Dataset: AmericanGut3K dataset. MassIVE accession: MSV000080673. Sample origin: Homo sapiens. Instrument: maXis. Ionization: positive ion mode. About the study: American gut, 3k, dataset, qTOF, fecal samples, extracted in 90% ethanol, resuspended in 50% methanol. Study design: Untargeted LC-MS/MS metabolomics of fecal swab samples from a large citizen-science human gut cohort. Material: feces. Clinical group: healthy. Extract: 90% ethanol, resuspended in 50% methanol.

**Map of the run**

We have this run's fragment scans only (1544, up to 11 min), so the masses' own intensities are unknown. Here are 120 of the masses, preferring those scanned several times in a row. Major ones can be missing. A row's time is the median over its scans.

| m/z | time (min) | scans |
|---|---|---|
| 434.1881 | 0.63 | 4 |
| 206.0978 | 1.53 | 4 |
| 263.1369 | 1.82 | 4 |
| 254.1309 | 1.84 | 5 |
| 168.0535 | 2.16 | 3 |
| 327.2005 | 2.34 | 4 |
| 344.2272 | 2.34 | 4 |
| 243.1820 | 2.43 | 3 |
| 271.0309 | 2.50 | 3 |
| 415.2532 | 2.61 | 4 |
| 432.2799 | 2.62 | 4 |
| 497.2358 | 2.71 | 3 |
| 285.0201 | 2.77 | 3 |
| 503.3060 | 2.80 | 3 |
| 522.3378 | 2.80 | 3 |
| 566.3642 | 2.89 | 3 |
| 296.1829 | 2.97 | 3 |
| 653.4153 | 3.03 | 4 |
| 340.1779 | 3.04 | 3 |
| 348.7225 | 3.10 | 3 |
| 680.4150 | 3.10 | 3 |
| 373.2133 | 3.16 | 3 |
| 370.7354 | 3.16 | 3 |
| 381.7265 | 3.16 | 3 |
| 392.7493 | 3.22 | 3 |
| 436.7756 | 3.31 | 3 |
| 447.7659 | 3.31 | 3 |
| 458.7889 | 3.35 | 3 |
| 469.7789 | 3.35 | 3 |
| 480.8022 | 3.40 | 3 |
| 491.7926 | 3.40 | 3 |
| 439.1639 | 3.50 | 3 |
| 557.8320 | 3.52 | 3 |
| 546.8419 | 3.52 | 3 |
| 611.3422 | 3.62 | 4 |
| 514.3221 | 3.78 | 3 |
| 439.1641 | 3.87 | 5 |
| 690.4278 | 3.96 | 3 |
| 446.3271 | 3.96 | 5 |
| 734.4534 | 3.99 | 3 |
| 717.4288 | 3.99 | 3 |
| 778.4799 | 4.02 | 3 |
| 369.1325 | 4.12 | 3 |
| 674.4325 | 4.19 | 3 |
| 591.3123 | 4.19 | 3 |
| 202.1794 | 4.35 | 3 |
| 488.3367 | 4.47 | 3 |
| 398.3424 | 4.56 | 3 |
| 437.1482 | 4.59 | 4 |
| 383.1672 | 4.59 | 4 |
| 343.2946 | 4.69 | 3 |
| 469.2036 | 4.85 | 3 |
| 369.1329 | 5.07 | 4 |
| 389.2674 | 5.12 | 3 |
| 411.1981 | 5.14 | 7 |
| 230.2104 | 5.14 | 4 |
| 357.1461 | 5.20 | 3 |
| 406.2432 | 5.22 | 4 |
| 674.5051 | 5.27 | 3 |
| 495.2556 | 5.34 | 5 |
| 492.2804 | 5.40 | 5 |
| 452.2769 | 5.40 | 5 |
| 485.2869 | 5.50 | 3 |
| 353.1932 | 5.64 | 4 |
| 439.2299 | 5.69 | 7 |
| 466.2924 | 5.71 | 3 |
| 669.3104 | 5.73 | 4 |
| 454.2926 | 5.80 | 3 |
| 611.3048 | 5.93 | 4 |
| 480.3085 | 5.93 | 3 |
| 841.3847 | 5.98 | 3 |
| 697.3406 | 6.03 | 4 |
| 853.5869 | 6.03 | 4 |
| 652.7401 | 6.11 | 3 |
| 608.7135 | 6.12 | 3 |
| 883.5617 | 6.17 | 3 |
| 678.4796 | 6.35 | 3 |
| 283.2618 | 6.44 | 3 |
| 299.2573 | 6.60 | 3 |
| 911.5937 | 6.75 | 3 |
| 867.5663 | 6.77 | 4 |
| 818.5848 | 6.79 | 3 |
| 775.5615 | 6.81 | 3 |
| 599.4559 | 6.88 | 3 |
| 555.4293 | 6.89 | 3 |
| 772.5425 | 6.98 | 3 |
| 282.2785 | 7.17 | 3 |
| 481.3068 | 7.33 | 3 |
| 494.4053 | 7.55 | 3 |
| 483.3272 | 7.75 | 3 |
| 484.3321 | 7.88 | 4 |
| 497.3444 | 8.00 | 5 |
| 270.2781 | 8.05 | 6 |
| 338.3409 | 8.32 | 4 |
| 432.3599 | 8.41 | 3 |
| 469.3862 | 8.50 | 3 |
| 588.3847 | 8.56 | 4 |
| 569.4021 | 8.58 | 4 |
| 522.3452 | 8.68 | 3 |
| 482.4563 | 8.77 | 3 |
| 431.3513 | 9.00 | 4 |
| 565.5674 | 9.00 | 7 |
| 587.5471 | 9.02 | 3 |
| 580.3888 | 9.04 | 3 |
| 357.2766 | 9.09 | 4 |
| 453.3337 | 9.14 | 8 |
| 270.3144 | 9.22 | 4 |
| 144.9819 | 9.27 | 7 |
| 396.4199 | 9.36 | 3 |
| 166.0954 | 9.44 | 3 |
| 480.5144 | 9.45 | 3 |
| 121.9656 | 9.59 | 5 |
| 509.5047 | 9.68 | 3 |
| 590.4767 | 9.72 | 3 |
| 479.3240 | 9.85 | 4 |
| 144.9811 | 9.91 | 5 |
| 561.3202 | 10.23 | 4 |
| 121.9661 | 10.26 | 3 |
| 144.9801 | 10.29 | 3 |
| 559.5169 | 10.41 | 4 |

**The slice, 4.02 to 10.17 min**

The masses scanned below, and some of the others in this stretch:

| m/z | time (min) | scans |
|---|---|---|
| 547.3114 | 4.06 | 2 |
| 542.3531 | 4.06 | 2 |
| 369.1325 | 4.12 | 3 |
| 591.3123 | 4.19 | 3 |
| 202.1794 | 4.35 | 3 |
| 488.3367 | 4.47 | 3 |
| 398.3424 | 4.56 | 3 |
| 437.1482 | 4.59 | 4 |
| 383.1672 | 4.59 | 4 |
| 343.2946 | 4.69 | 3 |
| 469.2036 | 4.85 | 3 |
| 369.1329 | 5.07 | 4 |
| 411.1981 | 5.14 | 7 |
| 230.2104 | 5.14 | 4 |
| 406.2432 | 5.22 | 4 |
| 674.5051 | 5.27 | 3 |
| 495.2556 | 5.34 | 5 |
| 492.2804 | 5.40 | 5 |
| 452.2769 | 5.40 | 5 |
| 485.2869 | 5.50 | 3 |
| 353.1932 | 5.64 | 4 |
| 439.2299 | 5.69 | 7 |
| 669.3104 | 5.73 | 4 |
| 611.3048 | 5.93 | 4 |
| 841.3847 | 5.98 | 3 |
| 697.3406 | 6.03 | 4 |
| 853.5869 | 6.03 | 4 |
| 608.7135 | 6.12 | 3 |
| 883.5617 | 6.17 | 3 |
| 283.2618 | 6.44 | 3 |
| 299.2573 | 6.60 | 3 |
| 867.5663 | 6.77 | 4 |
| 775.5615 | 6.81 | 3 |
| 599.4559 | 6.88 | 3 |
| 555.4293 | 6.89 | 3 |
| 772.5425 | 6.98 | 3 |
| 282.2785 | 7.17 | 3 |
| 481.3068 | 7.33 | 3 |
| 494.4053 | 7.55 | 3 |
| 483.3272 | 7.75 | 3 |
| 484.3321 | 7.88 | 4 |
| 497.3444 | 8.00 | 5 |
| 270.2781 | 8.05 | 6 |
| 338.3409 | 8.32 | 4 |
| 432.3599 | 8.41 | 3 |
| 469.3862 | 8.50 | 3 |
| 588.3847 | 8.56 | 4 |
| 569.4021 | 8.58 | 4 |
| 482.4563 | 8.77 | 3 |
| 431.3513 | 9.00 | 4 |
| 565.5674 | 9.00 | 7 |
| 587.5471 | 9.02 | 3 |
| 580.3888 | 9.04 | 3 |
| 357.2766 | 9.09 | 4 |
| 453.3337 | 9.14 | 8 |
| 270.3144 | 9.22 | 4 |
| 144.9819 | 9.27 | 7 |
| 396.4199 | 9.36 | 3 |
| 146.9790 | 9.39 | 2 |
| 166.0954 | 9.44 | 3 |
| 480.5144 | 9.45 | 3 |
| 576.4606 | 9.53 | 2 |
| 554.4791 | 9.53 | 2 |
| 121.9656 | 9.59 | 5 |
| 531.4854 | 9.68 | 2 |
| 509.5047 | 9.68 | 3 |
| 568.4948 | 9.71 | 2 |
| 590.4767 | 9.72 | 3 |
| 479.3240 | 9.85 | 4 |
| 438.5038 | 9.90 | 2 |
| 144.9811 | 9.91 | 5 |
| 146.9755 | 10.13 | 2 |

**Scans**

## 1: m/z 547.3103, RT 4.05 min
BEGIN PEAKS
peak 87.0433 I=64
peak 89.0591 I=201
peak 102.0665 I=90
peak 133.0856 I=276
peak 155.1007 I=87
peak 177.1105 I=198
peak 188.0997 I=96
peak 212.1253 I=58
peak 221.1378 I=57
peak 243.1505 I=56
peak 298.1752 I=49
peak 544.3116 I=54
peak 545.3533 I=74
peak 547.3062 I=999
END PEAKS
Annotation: Peaks explained: 133.0856 C6H13O3+, 89.0591 C4H9O2+, 87.0433 C4H7O2+. Tentative composition C27H47O11+.

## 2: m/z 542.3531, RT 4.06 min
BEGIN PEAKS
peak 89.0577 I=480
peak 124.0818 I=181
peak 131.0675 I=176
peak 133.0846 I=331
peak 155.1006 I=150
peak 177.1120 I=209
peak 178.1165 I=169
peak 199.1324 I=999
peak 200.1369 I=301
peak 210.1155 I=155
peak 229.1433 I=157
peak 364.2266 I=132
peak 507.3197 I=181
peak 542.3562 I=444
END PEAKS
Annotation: Tentative composition C25H52NO11+. This scan alone may not settle the call.

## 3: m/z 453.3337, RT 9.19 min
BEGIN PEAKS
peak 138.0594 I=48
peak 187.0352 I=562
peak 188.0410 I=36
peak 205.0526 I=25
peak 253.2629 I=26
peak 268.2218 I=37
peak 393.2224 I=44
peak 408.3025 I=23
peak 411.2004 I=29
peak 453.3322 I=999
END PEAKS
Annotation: Tentative composition C30H45O3+. This scan alone may not settle the call.

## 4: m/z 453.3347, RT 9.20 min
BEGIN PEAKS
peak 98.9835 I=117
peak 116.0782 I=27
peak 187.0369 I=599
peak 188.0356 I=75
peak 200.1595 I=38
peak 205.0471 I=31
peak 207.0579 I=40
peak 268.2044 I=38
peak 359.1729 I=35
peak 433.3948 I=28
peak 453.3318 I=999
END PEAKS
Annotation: Tentative composition C28H46NaO3+.
Structure candidates for C28H46O3 [M+Na]+, most likely first:
- 0.11 Cc1c(O)cc2c(c1C=O)OC(C)(CCCC(C)CCCC(C)CCCC(C)C)CC2
- 0.10 Cc1cc(O)c(C=O)c2c1OC(C)(CCCC(C)CCCC(C)CCCC(C)C)CC2
- 0.06 CC(=O)c1c(O)ccc2c1OC(C)(CCCC(C)CCCC(C)CCCC(C)C)CC2
- 0.04 CC(=O)c1cc2c(cc1O)OC(C)(CCCC(C)CCCC(C)CCCC(C)C)CC2
- 0.69 not listed

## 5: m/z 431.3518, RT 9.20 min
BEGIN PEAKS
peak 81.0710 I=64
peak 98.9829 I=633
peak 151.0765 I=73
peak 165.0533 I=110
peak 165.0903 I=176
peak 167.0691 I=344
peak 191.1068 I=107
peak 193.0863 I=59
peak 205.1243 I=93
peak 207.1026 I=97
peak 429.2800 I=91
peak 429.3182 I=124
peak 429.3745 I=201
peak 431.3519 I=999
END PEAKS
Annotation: Tentative composition C28H47O3+. This scan alone may not settle the call.

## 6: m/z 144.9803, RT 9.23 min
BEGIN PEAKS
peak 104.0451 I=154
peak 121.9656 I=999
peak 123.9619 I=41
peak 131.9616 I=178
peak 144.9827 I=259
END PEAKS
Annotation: Likely inorganic or metal-containing ion.

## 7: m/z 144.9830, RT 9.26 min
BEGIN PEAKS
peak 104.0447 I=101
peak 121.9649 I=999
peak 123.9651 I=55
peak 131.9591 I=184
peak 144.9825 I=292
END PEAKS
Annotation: Tentative composition C5H2N2NaS+. This scan alone may not settle the call. Some main peaks are unassigned, so the spectrum may be mixed.

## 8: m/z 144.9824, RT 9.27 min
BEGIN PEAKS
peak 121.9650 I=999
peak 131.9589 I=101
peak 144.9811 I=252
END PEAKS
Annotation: Likely inorganic or metal-containing ion.

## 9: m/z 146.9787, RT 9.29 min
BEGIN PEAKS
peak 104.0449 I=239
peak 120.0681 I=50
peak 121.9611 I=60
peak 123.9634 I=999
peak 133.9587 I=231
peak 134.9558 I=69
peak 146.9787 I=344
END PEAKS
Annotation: Likely inorganic or metal-containing ion.

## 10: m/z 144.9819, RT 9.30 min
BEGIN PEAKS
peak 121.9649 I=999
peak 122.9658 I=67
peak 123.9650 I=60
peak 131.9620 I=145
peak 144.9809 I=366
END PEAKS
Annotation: Likely inorganic or metal-containing ion.

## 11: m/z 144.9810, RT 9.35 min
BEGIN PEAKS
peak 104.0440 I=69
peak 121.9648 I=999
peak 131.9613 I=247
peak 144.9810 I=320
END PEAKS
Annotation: Likely inorganic or metal-containing ion.

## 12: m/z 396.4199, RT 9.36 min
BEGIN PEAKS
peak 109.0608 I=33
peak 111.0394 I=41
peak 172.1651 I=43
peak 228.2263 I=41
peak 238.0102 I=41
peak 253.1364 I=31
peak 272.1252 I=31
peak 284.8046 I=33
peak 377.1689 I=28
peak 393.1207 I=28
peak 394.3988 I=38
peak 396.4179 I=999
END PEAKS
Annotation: Tentative composition C26H54NO+. This scan alone may not settle the call.

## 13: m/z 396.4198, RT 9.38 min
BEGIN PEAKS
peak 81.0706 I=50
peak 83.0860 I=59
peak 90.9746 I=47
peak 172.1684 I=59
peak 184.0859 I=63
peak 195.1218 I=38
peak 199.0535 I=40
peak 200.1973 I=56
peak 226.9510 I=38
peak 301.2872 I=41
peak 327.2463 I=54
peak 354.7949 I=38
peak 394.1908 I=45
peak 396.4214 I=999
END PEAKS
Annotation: Assigned product ions: 172.1684 C10H22NO+, 83.0860 C6H11+, 81.0706 C6H9+. Tentative composition C26H54NO+.

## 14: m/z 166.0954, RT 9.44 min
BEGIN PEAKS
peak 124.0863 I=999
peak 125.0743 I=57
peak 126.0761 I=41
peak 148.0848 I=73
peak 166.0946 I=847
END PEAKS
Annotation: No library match. Formula candidates: C6H13N3NaO+ 0.10. Low-mass fragments fit 124.0863 C6H10N3+.

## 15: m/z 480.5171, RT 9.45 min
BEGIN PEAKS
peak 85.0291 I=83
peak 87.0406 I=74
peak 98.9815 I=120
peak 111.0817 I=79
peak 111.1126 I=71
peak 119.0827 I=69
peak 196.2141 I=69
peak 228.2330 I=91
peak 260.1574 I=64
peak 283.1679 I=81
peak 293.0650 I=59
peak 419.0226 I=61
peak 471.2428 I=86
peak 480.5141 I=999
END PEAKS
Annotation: Tentative composition C32H66NO+. This scan alone may not settle the call.

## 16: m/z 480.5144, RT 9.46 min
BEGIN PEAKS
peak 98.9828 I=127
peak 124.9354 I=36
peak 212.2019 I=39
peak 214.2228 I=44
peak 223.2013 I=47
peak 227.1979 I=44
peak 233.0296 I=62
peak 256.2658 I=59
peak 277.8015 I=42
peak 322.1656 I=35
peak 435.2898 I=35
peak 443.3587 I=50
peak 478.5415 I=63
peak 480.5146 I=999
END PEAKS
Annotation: Tentative composition C32H66NO+. This scan alone may not settle the call.

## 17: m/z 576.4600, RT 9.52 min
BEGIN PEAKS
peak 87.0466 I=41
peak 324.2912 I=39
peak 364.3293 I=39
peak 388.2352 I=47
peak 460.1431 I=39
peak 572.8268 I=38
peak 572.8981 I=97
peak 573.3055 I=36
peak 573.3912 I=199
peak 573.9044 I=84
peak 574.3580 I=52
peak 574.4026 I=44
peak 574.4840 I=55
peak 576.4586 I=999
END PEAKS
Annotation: Tentative composition C33H63NNaO5+. Another ion of the same compound would help confirm this.

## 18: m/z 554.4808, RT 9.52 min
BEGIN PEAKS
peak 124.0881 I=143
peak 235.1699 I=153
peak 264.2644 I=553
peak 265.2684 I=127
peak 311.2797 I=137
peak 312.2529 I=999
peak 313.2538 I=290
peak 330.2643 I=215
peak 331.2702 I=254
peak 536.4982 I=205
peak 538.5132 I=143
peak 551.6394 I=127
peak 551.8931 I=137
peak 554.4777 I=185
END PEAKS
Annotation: Tentative composition C33H64NO5+. This scan alone may not settle the call.

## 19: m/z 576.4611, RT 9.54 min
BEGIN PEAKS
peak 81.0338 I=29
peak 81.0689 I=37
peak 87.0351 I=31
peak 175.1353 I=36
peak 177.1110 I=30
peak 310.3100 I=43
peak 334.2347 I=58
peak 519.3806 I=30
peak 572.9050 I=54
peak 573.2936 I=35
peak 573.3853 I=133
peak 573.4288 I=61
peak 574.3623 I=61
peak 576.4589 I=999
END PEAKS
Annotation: Tentative composition C33H63NNaO5+. Another ion of the same compound would help confirm this.

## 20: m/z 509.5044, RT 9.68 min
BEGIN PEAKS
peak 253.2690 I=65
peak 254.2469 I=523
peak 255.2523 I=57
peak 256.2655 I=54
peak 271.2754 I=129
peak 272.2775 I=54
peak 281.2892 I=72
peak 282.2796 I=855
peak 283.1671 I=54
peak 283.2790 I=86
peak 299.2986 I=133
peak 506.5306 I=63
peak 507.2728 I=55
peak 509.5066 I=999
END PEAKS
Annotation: Tentative composition C32H65N2O2+. This scan alone may not settle the call.
Structure candidates for C32H64N2O2 [M+H]+, most likely first:
- 0.09 N-[2-(tetradecanoylamino)ethyl]hexadecanamide, CCCCCCCCCCCCCCCC(=O)NCCNC(=O)CCCCCCCCCCCCC
- 0.03 N-[4-(tetradecanoylamino)butyl]tetradecanamide, CCCCCCCCCCCCCC(=O)NCCCCNC(=O)CCCCCCCCCCCCC
- 0.88 not listed

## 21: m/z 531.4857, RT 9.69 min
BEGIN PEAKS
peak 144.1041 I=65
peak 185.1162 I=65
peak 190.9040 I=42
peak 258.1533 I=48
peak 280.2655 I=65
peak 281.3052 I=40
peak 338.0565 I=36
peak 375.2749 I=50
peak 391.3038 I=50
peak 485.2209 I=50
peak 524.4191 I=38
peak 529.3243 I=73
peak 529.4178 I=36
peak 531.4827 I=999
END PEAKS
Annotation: Tentative composition C32H64N2NaO2+. Another ion of the same compound would help confirm this.

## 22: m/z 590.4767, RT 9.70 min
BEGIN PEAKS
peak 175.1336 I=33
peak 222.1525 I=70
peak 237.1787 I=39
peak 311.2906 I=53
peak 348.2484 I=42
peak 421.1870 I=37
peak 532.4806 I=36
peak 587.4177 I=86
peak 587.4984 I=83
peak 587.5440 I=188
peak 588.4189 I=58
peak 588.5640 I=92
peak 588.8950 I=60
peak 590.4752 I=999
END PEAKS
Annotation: Tentative composition C36H64NO5+. This scan alone may not settle the call.

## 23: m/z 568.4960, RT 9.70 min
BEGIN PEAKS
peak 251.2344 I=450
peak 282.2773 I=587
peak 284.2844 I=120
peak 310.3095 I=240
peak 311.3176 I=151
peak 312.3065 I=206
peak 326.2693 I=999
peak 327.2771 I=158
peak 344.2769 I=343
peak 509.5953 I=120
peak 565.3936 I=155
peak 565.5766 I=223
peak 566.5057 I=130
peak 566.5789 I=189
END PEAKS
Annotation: Ion C34H66NO5+, likely [M+H]+ of C34H65NO5; structure open. Class: Carboxylic acids and derivatives. This scan alone may not settle the call.
Structure candidates for C34H65NO5 [M+H]+, most likely first:
- 0.35 CC(C)CCCCCCCCCCCC(=O)OC(CCCCCCCCCCCC(C)C)CC(=O)NCC(=O)O
- 0.65 not listed

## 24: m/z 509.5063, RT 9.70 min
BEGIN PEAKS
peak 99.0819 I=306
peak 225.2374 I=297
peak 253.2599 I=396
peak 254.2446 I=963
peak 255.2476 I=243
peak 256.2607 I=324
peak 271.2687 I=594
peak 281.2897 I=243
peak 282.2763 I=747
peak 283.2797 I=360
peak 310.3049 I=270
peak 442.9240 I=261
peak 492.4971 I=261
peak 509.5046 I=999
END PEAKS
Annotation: Tentative composition C32H65N2O2+. This scan alone may not settle the call.

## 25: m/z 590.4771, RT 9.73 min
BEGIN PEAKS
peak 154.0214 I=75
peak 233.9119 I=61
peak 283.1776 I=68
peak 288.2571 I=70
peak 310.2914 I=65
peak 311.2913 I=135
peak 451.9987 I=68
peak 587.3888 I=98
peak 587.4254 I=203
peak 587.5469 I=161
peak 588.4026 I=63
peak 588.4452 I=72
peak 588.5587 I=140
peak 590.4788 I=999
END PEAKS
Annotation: Elutes with scan 23, and together they fit one molecule, C34H65NO5, as [M+H]+ there and [M+Na]+ here. Without that clue: Tentative composition C36H64NO5+. This scan alone may not settle the call.

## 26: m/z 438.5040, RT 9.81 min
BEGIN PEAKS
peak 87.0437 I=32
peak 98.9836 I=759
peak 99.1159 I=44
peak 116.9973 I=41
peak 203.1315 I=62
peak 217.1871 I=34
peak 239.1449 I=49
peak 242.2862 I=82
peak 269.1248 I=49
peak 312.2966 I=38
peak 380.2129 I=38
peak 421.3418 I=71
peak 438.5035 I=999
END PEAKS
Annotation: Likely inorganic or metal-containing ion. This scan alone may not settle the call.

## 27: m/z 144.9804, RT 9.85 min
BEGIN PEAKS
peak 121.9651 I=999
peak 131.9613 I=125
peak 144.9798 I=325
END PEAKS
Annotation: Likely inorganic or metal-containing ion.

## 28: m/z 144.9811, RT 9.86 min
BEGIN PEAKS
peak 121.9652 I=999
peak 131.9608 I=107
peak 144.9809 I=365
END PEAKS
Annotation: Likely inorganic or metal-containing ion.

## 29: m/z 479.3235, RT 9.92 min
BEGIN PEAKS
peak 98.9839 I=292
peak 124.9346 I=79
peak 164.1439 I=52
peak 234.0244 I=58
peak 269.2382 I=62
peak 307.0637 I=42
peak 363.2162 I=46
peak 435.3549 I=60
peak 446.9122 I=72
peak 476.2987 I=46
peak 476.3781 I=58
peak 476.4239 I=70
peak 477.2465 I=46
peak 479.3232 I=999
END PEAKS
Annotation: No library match. No formula scored well. Low-mass fragments fit 164.1439 C11H18N+.

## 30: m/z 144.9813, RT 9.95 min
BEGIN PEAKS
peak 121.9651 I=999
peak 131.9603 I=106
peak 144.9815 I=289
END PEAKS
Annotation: Likely inorganic or metal-containing ion.

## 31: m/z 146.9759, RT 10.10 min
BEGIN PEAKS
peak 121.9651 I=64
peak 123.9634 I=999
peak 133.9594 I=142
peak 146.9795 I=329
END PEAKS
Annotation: Likely inorganic or metal-containing ion.

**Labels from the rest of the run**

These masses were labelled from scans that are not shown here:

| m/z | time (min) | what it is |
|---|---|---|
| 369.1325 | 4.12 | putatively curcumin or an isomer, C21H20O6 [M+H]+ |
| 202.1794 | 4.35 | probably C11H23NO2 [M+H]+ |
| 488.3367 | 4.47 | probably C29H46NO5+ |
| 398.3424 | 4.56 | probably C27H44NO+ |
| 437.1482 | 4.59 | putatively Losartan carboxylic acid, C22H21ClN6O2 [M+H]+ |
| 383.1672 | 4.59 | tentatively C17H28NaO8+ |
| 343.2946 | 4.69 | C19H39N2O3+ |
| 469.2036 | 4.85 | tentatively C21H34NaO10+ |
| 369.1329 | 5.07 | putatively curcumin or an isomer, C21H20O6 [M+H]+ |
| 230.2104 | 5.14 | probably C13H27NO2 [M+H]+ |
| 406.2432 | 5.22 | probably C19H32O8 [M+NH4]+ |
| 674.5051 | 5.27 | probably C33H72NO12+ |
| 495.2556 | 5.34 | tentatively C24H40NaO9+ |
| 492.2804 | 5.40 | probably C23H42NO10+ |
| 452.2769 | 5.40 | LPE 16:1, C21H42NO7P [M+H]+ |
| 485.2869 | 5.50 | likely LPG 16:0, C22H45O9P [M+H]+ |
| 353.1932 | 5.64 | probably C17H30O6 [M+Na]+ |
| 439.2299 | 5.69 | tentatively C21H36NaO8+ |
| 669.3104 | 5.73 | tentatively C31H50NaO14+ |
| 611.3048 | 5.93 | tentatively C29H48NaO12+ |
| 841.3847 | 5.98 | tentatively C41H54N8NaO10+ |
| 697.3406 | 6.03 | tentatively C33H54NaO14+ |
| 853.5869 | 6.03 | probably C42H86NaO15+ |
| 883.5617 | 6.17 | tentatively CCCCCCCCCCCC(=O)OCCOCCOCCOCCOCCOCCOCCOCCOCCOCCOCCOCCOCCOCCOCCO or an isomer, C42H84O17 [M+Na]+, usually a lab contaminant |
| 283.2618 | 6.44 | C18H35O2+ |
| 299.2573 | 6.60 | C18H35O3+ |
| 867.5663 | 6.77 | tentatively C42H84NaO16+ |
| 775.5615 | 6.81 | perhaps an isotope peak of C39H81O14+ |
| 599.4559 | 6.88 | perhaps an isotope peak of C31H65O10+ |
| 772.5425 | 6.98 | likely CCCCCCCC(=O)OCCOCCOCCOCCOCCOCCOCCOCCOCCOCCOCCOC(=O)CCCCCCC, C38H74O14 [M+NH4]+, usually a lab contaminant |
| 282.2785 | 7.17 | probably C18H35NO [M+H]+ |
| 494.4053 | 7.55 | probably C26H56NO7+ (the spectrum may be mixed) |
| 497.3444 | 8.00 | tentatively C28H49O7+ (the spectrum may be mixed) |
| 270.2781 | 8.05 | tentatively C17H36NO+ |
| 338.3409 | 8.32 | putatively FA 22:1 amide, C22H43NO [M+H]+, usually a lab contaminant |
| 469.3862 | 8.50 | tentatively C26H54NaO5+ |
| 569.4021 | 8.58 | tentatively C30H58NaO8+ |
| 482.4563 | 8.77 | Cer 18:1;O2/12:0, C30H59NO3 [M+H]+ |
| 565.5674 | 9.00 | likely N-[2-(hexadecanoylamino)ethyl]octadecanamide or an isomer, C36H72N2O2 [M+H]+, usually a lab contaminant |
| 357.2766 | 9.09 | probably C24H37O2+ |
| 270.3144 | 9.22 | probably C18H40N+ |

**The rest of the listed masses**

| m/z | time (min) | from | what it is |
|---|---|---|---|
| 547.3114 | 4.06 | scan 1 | tentatively C27H47O11+ |
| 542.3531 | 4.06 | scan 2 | tentatively C25H52NO11+, in a PEG-type series, so probably a contaminant |
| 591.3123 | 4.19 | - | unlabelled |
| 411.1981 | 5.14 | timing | probably [M+Na]+ of the molecule that gives 406.2432 (C19H32O8) |
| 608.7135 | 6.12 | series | probably a PEG-type polymer or detergent, one of a series with steps of C2H4O |
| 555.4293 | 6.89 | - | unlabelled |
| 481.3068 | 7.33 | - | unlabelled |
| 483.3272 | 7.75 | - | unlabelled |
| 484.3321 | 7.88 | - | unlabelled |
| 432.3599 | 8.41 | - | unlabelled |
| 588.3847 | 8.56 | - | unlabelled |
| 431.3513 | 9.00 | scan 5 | tentatively C28H47O3+ |
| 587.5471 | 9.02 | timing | probably [M+Na]+ of the molecule that gives 565.5674 (likely N-[2-(hexadecanoylamino)ethyl]octadecanamide or an isomer), usually a lab contaminant |
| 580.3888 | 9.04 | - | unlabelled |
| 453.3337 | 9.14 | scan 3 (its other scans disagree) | tentatively C30H45O3+ |
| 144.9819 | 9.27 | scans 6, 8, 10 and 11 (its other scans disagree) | probably an inorganic or metal-containing ion |
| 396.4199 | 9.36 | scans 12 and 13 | tentatively C26H54NO+ |
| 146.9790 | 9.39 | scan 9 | probably an inorganic or metal-containing ion |
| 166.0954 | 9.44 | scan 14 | unlabelled |
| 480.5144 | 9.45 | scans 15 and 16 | tentatively C32H66NO+ |
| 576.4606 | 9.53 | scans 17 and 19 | tentatively C33H63NNaO5+ |
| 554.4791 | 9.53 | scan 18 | tentatively C33H64NO5+ |
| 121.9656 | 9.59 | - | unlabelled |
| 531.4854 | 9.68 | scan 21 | tentatively C32H64N2NaO2+ |
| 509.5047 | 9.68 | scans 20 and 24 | tentatively C32H65N2O2+ |
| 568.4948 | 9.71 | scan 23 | probably C34H65NO5 [M+H]+ |
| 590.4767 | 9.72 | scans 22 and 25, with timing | tentatively C36H64NO5+, though it may just be [M+Na]+ of the molecule that gives 568.4948 (C34H65NO5) |
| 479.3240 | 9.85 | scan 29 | unlabelled |
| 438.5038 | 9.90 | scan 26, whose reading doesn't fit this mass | unlabelled |
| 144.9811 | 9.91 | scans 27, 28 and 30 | probably an inorganic or metal-containing ion |
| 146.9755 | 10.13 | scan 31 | probably an inorganic or metal-containing ion |

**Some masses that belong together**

- At 5.22 min, 2 masses probably come from one molecule, C19H32O8: 406.2432 [M+NH4]+ and 411.1981 [M+Na]+.
- At 9.00 min, 2 masses probably come from one molecule, likely N-[2-(hexadecanoylamino)ethyl]octadecanamide or an isomer (C36H72N2O2), usually a lab contaminant: 565.5674 [M+H]+ and 587.5471 [M+Na]+.